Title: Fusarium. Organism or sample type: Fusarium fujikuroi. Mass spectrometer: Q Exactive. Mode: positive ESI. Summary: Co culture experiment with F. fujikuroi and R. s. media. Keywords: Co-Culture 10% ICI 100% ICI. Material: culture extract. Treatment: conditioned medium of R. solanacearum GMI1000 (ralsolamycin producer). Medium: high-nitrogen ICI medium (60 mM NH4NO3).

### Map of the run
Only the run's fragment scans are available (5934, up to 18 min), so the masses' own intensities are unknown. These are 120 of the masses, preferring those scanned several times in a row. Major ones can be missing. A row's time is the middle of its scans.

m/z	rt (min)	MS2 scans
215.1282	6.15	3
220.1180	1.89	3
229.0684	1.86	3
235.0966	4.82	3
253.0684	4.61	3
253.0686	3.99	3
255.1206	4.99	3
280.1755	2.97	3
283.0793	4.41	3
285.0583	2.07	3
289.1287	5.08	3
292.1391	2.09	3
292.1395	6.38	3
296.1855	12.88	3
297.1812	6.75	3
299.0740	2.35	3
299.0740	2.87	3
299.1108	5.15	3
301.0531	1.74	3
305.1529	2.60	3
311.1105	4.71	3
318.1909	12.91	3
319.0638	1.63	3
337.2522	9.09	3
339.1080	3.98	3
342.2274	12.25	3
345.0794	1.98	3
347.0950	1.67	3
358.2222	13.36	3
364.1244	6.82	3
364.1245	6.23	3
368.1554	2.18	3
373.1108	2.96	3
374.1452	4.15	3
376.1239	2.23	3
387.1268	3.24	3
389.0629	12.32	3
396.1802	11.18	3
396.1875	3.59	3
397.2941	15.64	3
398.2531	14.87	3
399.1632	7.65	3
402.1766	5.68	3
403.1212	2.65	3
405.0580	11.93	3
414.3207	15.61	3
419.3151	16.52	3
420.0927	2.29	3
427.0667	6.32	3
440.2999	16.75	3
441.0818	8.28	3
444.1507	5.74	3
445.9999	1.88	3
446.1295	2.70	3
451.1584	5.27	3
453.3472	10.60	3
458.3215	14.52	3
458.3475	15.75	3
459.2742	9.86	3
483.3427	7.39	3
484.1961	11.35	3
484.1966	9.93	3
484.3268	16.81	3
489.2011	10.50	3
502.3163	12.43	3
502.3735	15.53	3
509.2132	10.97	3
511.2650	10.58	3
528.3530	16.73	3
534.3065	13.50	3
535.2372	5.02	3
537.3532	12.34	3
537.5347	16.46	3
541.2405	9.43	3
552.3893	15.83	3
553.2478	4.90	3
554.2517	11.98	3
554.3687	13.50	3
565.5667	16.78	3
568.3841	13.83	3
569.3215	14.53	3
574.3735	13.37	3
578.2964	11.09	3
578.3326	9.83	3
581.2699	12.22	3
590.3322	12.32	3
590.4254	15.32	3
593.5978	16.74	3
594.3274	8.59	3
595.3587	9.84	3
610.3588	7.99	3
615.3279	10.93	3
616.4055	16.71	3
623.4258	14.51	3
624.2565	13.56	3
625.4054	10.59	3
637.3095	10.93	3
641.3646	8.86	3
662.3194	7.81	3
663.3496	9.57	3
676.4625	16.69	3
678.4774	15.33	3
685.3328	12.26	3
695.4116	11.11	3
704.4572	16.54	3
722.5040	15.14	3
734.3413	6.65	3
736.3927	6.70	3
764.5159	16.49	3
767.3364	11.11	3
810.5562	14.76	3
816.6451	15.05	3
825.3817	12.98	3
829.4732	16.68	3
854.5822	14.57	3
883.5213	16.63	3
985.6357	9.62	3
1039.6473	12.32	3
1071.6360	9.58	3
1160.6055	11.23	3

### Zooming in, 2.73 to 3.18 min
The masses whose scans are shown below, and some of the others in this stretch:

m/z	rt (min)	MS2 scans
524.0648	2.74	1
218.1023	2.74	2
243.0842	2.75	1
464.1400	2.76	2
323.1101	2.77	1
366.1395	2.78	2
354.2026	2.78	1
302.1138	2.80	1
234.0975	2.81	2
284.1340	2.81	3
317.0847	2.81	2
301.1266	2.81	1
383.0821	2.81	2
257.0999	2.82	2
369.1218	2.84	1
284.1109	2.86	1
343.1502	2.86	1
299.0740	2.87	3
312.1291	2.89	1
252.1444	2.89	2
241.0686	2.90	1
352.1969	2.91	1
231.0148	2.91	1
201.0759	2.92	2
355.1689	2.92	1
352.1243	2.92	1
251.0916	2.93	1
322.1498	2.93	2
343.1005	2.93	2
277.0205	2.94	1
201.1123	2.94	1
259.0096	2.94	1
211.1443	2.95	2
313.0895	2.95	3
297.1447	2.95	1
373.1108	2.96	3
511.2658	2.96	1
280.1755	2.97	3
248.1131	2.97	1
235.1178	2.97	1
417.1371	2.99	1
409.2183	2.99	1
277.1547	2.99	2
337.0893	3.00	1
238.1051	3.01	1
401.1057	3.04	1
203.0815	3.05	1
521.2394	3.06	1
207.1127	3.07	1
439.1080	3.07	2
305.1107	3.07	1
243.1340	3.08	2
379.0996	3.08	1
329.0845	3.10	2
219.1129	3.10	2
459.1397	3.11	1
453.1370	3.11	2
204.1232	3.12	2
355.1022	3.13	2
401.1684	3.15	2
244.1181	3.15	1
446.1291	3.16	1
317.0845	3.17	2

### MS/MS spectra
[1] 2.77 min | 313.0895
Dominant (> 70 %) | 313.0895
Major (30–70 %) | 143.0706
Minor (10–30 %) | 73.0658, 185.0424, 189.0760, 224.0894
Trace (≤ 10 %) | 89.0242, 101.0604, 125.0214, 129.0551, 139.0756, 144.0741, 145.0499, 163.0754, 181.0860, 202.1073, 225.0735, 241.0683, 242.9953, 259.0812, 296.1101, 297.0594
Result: C12H18NaO8+; most likely C12H18O8 as [M+Na]+. No structure assigned. Another ion of the same compound would help confirm this. Estimated probability 0.86.
Annotated peaks: 313.0895 = C12H18NaO8+ precursor; 297.0594 = C11H14NaO8+ (loss of CH4); 259.0812 = C11H15O7+ (loss of CH3NaO); 225.0735 = C9H14NaO5+ (loss of C3H4O3); 189.0760 = C8H13O5+; 185.0424 = C6H10NaO5+; 181.0860 = C10H13O3+; 163.0754 = C10H11O2+; 145.0499 = C6H9O4+; 139.0756 = C8H11O2+; 129.0551 = C6H9O3+; 125.0214 = C4H6NaO3+; 101.0604 = C5H9O2+; 89.0242 = C3H5O3+; 73.0658 = C4H9O+

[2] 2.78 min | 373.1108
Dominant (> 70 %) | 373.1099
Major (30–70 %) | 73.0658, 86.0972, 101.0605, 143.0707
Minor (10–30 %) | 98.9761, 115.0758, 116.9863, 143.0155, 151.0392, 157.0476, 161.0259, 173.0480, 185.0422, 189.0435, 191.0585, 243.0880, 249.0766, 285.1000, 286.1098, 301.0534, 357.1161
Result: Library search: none. Formula: undetermined. By mass alone: 115.0758 C6H11O2+, 101.0605 C5H9O2+, 86.0972 C5H12N+. Possible markers: 86.0972 (leucine or isoleucine immonium).

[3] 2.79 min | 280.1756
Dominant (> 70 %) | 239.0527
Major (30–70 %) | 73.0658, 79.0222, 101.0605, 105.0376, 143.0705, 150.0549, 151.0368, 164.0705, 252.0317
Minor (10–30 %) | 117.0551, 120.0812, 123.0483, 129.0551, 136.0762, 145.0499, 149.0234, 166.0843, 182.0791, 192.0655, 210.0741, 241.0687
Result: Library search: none. Formula: undetermined. By mass alone: 117.0551 C5H9O3+, 101.0605 C5H9O2+.

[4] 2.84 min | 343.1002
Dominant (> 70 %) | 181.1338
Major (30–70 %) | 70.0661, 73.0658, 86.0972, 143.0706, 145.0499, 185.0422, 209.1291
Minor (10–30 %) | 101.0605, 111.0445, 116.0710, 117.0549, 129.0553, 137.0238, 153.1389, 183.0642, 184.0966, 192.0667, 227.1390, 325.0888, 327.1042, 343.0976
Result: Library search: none. Formula: undetermined. By mass alone: 129.0553 C6H9O3+, 117.0549 C5H9O3+, 116.0710 C5H10NO2+, 111.0445 C6H7O2+, 101.0605 C5H9O2+, 86.0972 C5H12N+. Possible markers: 86.0972 (leucine or isoleucine immonium).

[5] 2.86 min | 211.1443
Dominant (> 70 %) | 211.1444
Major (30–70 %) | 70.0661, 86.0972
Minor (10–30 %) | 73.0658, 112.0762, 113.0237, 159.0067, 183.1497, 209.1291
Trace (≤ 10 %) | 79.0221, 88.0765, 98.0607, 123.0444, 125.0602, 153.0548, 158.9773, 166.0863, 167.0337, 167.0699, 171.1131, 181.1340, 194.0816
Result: Best ion formula, uncertain: C11H19N2O2+. Estimated probability 0.87.
Annotated peaks: 211.1444 = C11H19N2O2+ precursor; 183.1497 = C10H19N2O+ (loss of CO); 181.1340 = C10H17N2O+ (loss of CH2O); 171.1131 = C8H15N2O2+ (loss of C3H4); 166.0863 = C9H12NO2+ (loss of C2H7N); 125.0602 = C7H9O2+ (loss of C4H10N2); 123.0444 = C7H7O2+ (loss of C4H12N2); 112.0762 = C6H10NO+ (loss of C5H9NO); 98.0607 = C5H8NO+; 88.0765 = C4H10NO+; 86.0972 = C5H12N+; 73.0658 = C4H9O+; 70.0661 = C4H8N+
Possible structures for C11H18N2O2 [M+H]+ (probability): 0.10 Cyclo(proline-leucine), CC(C)CC1NC(=O)C2CCCN2C1=O; 0.90 something else

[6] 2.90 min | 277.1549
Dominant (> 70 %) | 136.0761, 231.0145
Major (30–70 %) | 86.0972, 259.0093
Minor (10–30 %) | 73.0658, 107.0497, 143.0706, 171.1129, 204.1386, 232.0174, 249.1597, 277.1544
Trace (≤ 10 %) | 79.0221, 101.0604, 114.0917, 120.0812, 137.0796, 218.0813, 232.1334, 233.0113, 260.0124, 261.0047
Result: C15H21N2O3+; most likely C15H20N2O3 as [M+H]+. No structure assigned. Estimated probability 0.95. Likely class: Carboxylic acids and derivatives.
Annotated peaks: 277.1544 = C15H21N2O3+ precursor; 249.1597 = C14H21N2O2+ (loss of CO); 232.1334 = C14H18NO2+ (loss of CH3NO); 218.0813 = C12H12NO3+ (loss of C3H9N); 204.1386 = C13H18NO+ (loss of C2H3NO2); 171.1129 = C8H15N2O2+; 136.0761 = C8H10NO+; 120.0812 = C8H10N+; 114.0917 = C6H12NO+; 107.0497 = C7H7O+; 101.0604 = C5H9O2+; 86.0972 = C5H12N+; 73.0658 = C4H9O+

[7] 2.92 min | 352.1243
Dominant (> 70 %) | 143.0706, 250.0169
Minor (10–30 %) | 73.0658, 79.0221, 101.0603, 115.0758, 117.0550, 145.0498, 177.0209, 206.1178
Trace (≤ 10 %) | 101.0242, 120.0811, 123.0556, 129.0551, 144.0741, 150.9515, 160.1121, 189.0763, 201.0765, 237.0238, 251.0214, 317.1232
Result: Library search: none. Formula: undetermined. By mass alone: 129.0551 C6H9O3+, 123.0556 C6H7N2O+, 120.0811 C8H10N+, 117.0550 C5H9O3+, 115.0758 C6H11O2+, 101.0603 C5H9O2+, 101.0242 C4H5O3+.

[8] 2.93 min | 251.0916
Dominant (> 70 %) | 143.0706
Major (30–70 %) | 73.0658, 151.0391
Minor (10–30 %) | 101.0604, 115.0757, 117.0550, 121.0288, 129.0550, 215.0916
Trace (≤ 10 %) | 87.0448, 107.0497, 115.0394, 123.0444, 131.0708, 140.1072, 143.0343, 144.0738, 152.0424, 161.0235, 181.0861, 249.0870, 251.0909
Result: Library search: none. Formula: undetermined. By mass alone: 129.0550 C6H9O3+, 123.0444 C7H7O2+, 117.0550 C5H9O3+, 115.0757 C6H11O2+, 115.0394 C5H7O3+, 107.0497 C7H7O+, 101.0604 C5H9O2+.

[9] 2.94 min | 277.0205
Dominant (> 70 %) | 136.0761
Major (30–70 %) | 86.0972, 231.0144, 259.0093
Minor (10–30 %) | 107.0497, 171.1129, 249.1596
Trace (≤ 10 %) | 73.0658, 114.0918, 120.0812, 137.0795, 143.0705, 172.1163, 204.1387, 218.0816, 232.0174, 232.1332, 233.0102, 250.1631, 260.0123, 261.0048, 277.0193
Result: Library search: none. Formula: undetermined.

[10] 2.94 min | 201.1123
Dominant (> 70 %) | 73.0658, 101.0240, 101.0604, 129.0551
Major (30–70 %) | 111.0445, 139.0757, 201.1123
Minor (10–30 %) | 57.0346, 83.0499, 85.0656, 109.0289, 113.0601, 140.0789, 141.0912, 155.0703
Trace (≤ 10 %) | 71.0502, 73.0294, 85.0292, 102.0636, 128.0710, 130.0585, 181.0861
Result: Ion formula C10H17O4+; adduct and structure open. Estimated probability 0.97.
Annotated peaks: 201.1123 = C10H17O4+ precursor; 155.0703 = C8H11O3+ (loss of C2H6O); 141.0912 = C8H13O2+ (loss of C2H4O2); 139.0757 = C8H11O2+ (loss of C2H6O2); 129.0551 = C6H9O3+ (loss of C4H8O); 113.0601 = C6H9O2+ (loss of C4H8O2); 111.0445 = C6H7O2+ (loss of C4H10O2); 109.0289 = C6H5O2+; 101.0604 = C5H9O2+; 101.0240 = C4H5O3+; 85.0656 = C5H9O+; 85.0292 = C4H5O2+; 83.0499 = C5H7O+; 73.0658 = C4H9O+; 73.0294 = C3H5O2+; 71.0502 = C4H7O+; 57.0346 = C3H5O+

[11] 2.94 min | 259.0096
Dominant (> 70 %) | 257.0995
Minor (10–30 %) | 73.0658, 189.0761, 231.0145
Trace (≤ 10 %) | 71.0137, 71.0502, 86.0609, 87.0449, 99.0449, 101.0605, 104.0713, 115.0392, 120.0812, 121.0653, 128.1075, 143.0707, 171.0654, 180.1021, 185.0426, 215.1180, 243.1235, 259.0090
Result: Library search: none. Formula: undetermined. Losses from the precursor: CO to 231.0145.

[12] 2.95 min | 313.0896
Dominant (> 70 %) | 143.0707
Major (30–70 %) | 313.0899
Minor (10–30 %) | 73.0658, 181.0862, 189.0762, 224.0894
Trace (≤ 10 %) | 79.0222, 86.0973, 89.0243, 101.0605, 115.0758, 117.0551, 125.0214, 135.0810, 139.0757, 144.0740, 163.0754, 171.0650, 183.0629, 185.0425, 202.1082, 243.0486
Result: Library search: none. Ranked ion formulas (unconfirmed): C12H18NaO8+ 0.20. By mass alone: 115.0758 C6H11O2+, 101.0605 C5H9O2+.

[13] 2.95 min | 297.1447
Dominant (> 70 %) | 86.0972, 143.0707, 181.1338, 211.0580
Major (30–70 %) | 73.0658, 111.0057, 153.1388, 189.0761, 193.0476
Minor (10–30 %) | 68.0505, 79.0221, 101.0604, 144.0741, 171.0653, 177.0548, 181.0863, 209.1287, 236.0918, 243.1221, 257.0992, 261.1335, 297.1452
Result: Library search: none. Formula: undetermined. By mass alone: 153.1388 C9H17N2+, 101.0604 C5H9O2+, 86.0972 C5H12N+. Possible markers: 86.0972 (leucine or isoleucine immonium).

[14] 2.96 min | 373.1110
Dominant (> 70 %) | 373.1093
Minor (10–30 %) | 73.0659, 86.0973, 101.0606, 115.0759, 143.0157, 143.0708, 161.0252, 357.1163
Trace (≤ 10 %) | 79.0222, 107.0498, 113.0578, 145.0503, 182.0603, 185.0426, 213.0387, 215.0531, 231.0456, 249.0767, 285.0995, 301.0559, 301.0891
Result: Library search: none. Formula: undetermined. By mass alone: 145.0503 C6H9O4+, 115.0759 C6H11O2+, 107.0498 C7H7O+, 101.0606 C5H9O2+, 86.0973 C5H12N+. Possible markers: 86.0973 (leucine or isoleucine immonium).

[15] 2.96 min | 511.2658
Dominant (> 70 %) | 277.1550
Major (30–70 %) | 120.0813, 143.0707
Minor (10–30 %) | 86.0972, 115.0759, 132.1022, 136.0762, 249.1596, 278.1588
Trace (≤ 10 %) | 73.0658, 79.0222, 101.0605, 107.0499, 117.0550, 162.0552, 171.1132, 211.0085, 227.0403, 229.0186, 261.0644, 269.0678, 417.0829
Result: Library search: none. Ranked ion formulas (unconfirmed): C26H43N2O4S2+ 0.12. By mass alone: 171.1132 C8H15N2O2+, 136.0762 C8H10NO+, 132.1022 C6H14NO2+, 120.0813 C8H10N+, 117.0550 C5H9O3+, 115.0759 C6H11O2+, 107.0499 C7H7O+, 86.0972 C5H12N+. Possible markers: 136.0762 (tyrosine immonium), 120.0813 (phenylalanine immonium), 86.0972 (leucine or isoleucine immonium).

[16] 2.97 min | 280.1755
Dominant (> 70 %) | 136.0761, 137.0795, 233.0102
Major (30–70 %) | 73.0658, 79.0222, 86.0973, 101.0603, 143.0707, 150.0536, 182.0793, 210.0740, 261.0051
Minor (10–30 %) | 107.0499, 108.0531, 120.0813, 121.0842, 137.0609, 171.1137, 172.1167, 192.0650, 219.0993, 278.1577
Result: Best ion formula, uncertain: C12H26NO6+. This scan alone may not settle the call.

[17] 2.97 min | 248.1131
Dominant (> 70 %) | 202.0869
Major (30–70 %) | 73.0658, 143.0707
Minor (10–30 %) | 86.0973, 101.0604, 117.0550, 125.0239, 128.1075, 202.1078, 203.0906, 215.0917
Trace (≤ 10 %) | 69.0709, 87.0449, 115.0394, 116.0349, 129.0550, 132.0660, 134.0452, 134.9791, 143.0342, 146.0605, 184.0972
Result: Best ion formula, uncertain: C10H18NO6+. Estimated probability 0.72.
Annotated peaks: 202.1078 = C9H16NO4+ (loss of CH2O2); 184.0972 = C9H14NO3+ (loss of CH2O2 + H2O); 146.0605 = C9H8NO+; 143.0342 = C6H7O4+; 134.0452 = C4H8NO4+; 132.0660 = C5H10NO3+; 129.0550 = C6H9O3+; 128.1075 = C7H14NO+; 125.0239 = C6H5O3+; 117.0550 = C5H9O3+; 116.0349 = C4H6NO3+; 115.0394 = C5H7O3+; 101.0604 = C5H9O2+; 87.0449 = C4H7O2+; 86.0973 = C5H12N+; 73.0658 = C4H9O+; 69.0709 = C5H9+

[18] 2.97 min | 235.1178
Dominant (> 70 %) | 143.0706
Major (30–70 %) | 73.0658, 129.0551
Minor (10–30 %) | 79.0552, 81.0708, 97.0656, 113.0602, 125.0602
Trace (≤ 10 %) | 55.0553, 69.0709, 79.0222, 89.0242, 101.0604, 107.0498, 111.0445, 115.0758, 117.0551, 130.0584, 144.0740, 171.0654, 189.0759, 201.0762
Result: Best ion formula, uncertain: C10H19O6+. Estimated probability 0.67.
Annotated peaks: 201.0762 = C9H13O5+; 171.0654 = C8H11O4+; 129.0551 = C6H9O3+; 125.0602 = C7H9O2+; 117.0551 = C5H9O3+; 115.0758 = C6H11O2+; 113.0602 = C6H9O2+; 111.0445 = C6H7O2+; 107.0498 = C7H7O+; 101.0604 = C5H9O2+; 97.0656 = C6H9O+; 89.0242 = C3H5O3+; 81.0708 = C6H9+; 79.0552 = C6H7+; 73.0658 = C4H9O+; 69.0709 = C5H9+; 55.0553 = C4H7+

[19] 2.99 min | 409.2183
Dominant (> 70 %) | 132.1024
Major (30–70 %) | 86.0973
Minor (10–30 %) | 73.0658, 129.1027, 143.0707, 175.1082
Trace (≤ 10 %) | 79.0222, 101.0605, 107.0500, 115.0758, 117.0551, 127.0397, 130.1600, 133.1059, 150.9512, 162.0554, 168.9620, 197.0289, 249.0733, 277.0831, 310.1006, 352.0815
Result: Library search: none. Ranked ion formulas (unconfirmed): C17H33N2O9+ 0.14. By mass alone: 132.1024 C6H14NO2+, 129.1027 C6H13N2O+, 117.0551 C5H9O3+, 115.0758 C6H11O2+, 107.0500 C7H7O+, 86.0973 C5H12N+. Possible markers: 86.0973 (leucine or isoleucine immonium).

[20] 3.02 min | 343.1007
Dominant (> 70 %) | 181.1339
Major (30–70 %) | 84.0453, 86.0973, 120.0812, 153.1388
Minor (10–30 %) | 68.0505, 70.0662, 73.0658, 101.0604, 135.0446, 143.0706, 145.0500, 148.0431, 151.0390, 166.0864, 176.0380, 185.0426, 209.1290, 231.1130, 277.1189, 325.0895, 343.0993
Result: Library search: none. Ranked ion formulas (unconfirmed): C9H20N4O8P+ 0.17. By mass alone: 120.0812 C8H10N+, 101.0604 C5H9O2+, 86.0973 C5H12N+, 84.0453 C4H6NO+. Possible markers: 120.0812 (phenylalanine immonium), 86.0973 (leucine or isoleucine immonium), 84.0453 (glutamate or glutamine fragment).

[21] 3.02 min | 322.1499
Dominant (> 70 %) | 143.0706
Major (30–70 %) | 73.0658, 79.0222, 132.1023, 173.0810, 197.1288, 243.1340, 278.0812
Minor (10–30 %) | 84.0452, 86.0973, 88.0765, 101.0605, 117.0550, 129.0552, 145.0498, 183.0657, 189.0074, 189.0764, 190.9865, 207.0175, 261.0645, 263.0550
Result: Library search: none. Formula: undetermined. By mass alone: 132.1023 C6H14NO2+, 129.0552 C6H9O3+, 117.0550 C5H9O3+, 101.0605 C5H9O2+, 88.0765 C4H10NO+, 86.0973 C5H12N+, 84.0452 C4H6NO+. Possible markers: 86.0973 (leucine or isoleucine immonium), 84.0452 (glutamate or glutamine fragment).

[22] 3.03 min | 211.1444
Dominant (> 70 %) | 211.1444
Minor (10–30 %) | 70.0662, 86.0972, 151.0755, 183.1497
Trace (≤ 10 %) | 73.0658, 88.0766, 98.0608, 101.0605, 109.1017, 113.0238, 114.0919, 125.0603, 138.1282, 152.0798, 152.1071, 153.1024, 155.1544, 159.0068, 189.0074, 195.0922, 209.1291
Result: [M+H]+ of C11H18N2O2; probably Cyclo(proline-leucine), CC(C)CC1NC(=O)C2CCCN2C1=O or a near isomer. Estimated probability 0.77. Likely class: Carboxylic acids and derivatives.
Annotated peaks: 211.1444 = C11H19N2O2+ precursor; 183.1497 = C10H19N2O+ (loss of CO); 155.1544 = C9H19N2+ (loss of C2O2); 153.1024 = C8H13N2O+ (loss of C3H6O); 152.1071 = C9H14NO+ (loss of C2H5NO); 151.0755 = C9H11O2+ (loss of C2H8N2); 138.1282 = C9H16N+ (loss of C2H3NO2); 125.0603 = C7H9O2+ (loss of C4H10N2); 114.0919 = C6H12NO+ (loss of C5H7NO); 109.1017 = C8H13+; 101.0605 = C5H9O2+; 98.0608 = C5H8NO+; 88.0766 = C4H10NO+; 86.0972 = C5H12N+; 73.0658 = C4H9O+; 70.0662 = C4H8N+

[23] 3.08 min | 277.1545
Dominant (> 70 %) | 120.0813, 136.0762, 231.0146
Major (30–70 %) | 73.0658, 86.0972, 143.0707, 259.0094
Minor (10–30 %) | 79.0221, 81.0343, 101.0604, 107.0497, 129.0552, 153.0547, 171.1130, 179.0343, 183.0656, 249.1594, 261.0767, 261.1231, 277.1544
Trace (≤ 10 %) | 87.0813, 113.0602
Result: C15H21N2O3+; most likely C15H20N2O3 as [M+H]+. No structure assigned. Estimated probability 0.92.
Annotated peaks: 277.1544 = C15H21N2O3+ precursor; 261.1231 = C14H17N2O3+ (loss of CH4); 171.1130 = C8H15N2O2+; 153.0547 = C8H9O3+; 136.0762 = C8H10NO+; 129.0552 = C6H9O3+; 120.0813 = C8H10N+; 113.0602 = C6H9O2+; 107.0497 = C7H7O+; 101.0604 = C5H9O2+; 87.0813 = C5H11O+; 86.0972 = C5H12N+; 81.0343 = C5H5O+; 73.0658 = C4H9O+
Possible structures for C15H20N2O3 [M+H]+ (probability): 0.10 Cyclo(Tyr-Leu), CC(C)CC1NC(=O)C(Cc2ccc(O)cc2)NC1=O; 0.07 CCC(C)C1NC(=O)C(Cc2ccc(O)cc2)NC1=O; 0.83 something else

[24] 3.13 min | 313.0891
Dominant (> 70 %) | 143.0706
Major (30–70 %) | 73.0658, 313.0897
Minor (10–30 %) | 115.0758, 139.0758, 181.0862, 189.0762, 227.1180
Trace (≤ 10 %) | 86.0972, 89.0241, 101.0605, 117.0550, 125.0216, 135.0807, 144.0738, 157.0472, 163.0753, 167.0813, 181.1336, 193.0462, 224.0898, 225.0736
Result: Best ion formula, uncertain: C12H18NaO8+. Another ion of the same compound would help confirm this. Estimated probability 0.75.
Annotated peaks: 313.0897 = C12H18NaO8+ precursor; 225.0736 = C9H14NaO5+ (loss of C3H4O3); 189.0762 = C8H13O5+; 181.0862 = C10H13O3+; 163.0753 = C10H11O2+; 157.0472 = C5H10NaO4+; 139.0758 = C8H11O2+; 135.0807 = C9H11O+; 125.0216 = C4H6NaO3+; 117.0550 = C5H9O3+; 115.0758 = C6H11O2+; 101.0605 = C5H9O2+; 89.0241 = C3H5O3+; 73.0658 = C4H9O+

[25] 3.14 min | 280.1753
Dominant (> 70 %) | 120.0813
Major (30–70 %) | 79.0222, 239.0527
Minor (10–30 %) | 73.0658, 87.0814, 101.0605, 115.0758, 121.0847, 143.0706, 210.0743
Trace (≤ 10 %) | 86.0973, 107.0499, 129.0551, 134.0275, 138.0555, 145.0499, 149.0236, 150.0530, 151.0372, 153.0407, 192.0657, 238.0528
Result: Best ion formula, uncertain: C12H26NO6+. Estimated probability 0.89.
Annotated peaks: 153.0407 = C4H9O6+; 145.0499 = C6H9O4+; 129.0551 = C6H9O3+; 115.0758 = C6H11O2+; 107.0499 = C7H7O+; 101.0605 = C5H9O2+; 87.0814 = C5H11O+; 73.0658 = C4H9O+

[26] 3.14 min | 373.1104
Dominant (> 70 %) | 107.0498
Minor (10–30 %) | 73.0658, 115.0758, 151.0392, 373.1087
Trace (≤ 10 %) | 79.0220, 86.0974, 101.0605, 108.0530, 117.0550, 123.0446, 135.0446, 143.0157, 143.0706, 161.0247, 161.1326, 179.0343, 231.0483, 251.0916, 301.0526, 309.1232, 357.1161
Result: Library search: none. Formula: undetermined. By mass alone: 123.0446 C7H7O2+, 117.0550 C5H9O3+, 115.0758 C6H11O2+, 107.0498 C7H7O+, 101.0605 C5H9O2+, 86.0974 C5H12N+.

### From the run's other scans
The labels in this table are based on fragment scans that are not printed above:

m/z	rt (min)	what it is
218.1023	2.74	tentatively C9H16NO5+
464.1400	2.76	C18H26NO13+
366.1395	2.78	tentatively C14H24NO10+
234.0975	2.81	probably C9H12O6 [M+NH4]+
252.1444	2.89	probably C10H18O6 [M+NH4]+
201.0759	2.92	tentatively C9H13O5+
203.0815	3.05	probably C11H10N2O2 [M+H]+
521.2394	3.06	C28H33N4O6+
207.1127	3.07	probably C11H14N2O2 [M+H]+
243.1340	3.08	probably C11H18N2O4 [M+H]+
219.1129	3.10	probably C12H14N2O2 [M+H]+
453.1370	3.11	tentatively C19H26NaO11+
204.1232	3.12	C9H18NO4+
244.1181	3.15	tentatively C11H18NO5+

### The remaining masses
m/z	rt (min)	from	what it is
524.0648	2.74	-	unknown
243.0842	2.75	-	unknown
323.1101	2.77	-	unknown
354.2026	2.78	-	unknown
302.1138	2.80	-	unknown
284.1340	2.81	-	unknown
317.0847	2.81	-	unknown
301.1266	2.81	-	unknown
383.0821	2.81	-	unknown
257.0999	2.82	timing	probably [M+Na]+ of the molecule that gives 252.1444 (C10H18O6)
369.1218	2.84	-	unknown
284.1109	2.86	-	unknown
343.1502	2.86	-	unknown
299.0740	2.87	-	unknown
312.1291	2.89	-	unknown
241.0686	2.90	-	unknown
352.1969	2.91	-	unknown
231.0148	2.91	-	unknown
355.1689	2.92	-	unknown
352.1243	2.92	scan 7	unknown
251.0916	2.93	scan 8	unknown
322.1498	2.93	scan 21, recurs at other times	unknown (perhaps background, or a peak's tail)
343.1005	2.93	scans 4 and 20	unknown
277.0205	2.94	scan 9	unknown
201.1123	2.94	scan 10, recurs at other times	C10H17O4+ (perhaps background, or a peak's tail)
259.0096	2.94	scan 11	unknown
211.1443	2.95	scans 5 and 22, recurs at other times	likely Cyclo(proline-leucine) or an isomer, C11H18N2O2 [M+H]+ (perhaps background, or a peak's tail)
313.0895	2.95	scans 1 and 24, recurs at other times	probably C12H18O8 [M+Na]+ (perhaps background, or a peak's tail)
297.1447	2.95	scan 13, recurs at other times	unknown (perhaps background, or a peak's tail)
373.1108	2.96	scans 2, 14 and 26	unknown
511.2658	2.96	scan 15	unknown
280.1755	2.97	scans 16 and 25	tentatively C12H26NO6+
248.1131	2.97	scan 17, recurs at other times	tentatively C10H18NO6+ (perhaps background, or a peak's tail)
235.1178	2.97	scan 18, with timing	probably [M+H]+ of the molecule that gives 252.1444 (C10H18O6)
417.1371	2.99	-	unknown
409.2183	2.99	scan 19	unknown
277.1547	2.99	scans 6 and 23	probably C15H20N2O3 [M+H]+
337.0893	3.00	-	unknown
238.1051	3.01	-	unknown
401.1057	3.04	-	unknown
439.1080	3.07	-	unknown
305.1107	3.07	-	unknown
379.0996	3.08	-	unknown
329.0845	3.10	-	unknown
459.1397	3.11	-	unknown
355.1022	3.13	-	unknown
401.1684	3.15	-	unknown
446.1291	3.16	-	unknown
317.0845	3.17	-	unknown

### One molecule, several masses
- At 2.89 min, 3 masses probably come from one molecule, C10H18O6: 252.1444 [M+NH4]+, 235.1178 [M+H]+ and 257.0999 [M+Na]+.